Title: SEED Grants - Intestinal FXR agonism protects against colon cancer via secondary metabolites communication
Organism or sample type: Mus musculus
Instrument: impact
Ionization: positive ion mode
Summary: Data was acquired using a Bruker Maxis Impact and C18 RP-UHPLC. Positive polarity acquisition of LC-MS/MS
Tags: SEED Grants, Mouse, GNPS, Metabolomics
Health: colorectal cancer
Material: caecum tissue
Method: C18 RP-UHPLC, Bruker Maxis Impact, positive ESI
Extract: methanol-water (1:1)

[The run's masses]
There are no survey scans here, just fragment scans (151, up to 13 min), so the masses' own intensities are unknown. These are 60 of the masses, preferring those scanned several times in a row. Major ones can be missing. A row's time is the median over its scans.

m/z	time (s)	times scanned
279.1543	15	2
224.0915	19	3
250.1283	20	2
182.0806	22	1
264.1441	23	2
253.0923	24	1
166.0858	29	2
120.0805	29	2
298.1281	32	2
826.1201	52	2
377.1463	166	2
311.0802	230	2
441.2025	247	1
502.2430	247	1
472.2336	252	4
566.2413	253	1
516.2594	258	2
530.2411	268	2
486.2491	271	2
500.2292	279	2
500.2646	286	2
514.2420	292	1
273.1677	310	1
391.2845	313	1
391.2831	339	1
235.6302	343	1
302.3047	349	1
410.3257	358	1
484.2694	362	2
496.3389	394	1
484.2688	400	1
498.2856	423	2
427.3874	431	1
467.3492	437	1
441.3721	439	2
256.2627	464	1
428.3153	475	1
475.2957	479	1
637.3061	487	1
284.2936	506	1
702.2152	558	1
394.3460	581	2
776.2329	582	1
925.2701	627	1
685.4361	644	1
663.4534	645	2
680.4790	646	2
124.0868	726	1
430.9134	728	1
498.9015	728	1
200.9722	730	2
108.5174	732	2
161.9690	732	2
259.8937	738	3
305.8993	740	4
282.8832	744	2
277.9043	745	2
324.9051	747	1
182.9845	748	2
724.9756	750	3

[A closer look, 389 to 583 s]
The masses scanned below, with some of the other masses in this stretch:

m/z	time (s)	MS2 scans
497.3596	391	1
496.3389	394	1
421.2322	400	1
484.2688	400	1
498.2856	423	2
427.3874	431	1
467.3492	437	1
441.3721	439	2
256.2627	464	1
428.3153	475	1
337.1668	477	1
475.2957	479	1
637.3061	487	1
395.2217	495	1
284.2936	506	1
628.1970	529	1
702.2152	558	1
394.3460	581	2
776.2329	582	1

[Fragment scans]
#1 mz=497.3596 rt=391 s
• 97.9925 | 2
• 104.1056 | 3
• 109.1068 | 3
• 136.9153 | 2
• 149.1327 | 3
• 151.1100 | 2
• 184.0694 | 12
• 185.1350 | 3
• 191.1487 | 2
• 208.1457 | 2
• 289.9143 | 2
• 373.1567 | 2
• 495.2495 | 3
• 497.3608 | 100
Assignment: Small ions: 149.1327 C11H17+.

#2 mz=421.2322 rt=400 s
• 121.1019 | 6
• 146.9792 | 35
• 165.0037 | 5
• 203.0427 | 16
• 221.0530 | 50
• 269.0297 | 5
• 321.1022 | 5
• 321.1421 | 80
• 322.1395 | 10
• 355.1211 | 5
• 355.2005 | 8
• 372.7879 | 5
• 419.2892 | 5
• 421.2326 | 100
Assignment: Composition C18H39NaO7P+; not identified further. A better scan would help confirm this.

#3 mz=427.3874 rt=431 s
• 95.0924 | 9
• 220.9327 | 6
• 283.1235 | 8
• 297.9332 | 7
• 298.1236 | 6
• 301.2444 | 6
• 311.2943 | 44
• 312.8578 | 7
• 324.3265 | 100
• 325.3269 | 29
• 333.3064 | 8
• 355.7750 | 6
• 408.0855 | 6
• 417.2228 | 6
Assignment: [M+H]+ of C25H50N2O3; a weak lead is carboxymethyl-dimethyl-[3-(octadecanoylamino)propyl]azanium, CCCCCCCCCCCCCCCCCC(=O)NCCC[N+](C)(C)CC(=O)[O-] or something close to it. A better scan would help confirm this.

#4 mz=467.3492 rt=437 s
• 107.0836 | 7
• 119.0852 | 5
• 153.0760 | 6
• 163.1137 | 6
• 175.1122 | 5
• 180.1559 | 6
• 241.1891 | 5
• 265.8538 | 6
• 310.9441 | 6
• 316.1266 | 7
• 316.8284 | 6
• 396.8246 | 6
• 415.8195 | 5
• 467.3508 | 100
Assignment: Best ion formula, uncertain: C29H48NaO3+. Another ion of the same compound would help confirm this.

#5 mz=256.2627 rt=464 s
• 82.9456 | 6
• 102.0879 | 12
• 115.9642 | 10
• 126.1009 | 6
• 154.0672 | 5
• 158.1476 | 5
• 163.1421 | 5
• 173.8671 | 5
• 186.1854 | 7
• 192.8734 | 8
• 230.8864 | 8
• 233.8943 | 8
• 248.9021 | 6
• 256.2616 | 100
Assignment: Best ion formula, uncertain: C16H34NO+. A better scan would help confirm this.

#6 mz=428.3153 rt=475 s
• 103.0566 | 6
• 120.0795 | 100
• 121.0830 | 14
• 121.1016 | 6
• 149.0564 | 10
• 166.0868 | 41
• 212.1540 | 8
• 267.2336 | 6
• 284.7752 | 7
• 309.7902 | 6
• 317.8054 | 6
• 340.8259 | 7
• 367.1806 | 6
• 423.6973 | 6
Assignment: Composition C27H42NO3+; not identified further. A better scan would help confirm this.

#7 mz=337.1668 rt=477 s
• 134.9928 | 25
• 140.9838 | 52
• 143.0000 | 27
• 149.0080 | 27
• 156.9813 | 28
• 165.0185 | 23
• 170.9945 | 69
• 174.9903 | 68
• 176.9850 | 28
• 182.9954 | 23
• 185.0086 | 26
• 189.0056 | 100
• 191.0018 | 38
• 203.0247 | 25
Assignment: Reads as metal adduct ion.

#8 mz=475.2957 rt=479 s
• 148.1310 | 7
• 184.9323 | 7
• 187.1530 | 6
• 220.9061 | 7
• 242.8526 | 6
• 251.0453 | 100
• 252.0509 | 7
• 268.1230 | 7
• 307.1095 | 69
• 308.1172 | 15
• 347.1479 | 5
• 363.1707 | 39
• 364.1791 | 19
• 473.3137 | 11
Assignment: Fragments: 307.1095 C16H20O4P+, 251.0453 C12H12O4P+. Ion C28H44O4P+, likely [M+H]+ of C28H43O4P; structure open.

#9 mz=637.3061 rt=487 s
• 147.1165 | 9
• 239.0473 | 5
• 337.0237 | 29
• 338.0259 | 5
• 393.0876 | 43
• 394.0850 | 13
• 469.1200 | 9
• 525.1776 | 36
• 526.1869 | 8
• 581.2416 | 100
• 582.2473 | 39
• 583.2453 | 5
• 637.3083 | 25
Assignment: Best ion formula, uncertain: C33H51O8P2+.
Ranked candidates for C33H50O8P2 [M+H]+: 47% CC(C)(C)c1ccc(OP2(=O)OCC3(CO2)COP(=O)(Oc2ccc(C(C)(C)C)cc2C(C)(C)C)OC3)c(C(C)(C)C)c1; 53% something else

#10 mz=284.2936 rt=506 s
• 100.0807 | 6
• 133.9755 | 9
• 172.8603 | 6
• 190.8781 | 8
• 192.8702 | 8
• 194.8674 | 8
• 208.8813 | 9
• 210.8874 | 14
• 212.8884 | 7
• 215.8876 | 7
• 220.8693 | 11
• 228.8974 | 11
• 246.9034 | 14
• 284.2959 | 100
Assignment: Best ion formula, uncertain: C18H38NO+.

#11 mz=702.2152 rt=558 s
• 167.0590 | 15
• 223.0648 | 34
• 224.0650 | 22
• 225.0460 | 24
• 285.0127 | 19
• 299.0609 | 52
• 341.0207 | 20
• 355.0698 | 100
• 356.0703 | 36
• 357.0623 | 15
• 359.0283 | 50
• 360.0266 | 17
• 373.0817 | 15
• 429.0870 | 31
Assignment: Reads as siloxane background ion.

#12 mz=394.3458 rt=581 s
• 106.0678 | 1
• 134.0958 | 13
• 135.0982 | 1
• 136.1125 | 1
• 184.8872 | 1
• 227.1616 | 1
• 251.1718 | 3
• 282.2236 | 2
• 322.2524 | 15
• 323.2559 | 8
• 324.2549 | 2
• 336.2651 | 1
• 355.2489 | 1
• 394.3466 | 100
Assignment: Likely DODPA, CC(C)(C)CC(C)(C)c1ccc(Nc2ccc(C(C)(C)CC(C)(C)C)cc2)cc1 or a close isomer (C28H43N, [M+H]+). A better scan would help confirm this.
Ranked candidates for C28H43N [M+H]+: 43% DODPA, CC(C)(C)CC(C)(C)c1ccc(Nc2ccc(C(C)(C)CC(C)(C)C)cc2)cc1; 9% CCCCCC(C)(C)c1ccc(Nc2ccc(C(C)(C)CCCCC)cc2)cc1; 48% something else

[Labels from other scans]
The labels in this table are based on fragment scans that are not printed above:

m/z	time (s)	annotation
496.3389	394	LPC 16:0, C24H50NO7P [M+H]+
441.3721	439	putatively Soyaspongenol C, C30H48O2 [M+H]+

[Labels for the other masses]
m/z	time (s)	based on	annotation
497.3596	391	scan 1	unknown
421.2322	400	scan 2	probably C18H39NaO7P+
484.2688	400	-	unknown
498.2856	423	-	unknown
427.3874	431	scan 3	tentatively carboxymethyl-dimethyl-[3-(octadecanoylamino)propyl]azanium or an isomer, C25H50N2O3 [M+H]+, usually a lab contaminant
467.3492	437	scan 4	tentatively C29H48NaO3+
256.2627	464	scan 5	tentatively C16H34NO+
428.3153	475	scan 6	probably C27H42NO3+
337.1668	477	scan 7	probably a metal adduct ion
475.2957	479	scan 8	probably C28H43O4P [M+H]+
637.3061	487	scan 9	tentatively C33H51O8P2+
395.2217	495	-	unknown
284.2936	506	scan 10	tentatively C18H38NO+
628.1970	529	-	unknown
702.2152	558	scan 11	probably a siloxane background ion
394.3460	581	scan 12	likely DODPA or an isomer, C28H43N [M+H]+, usually a lab contaminant
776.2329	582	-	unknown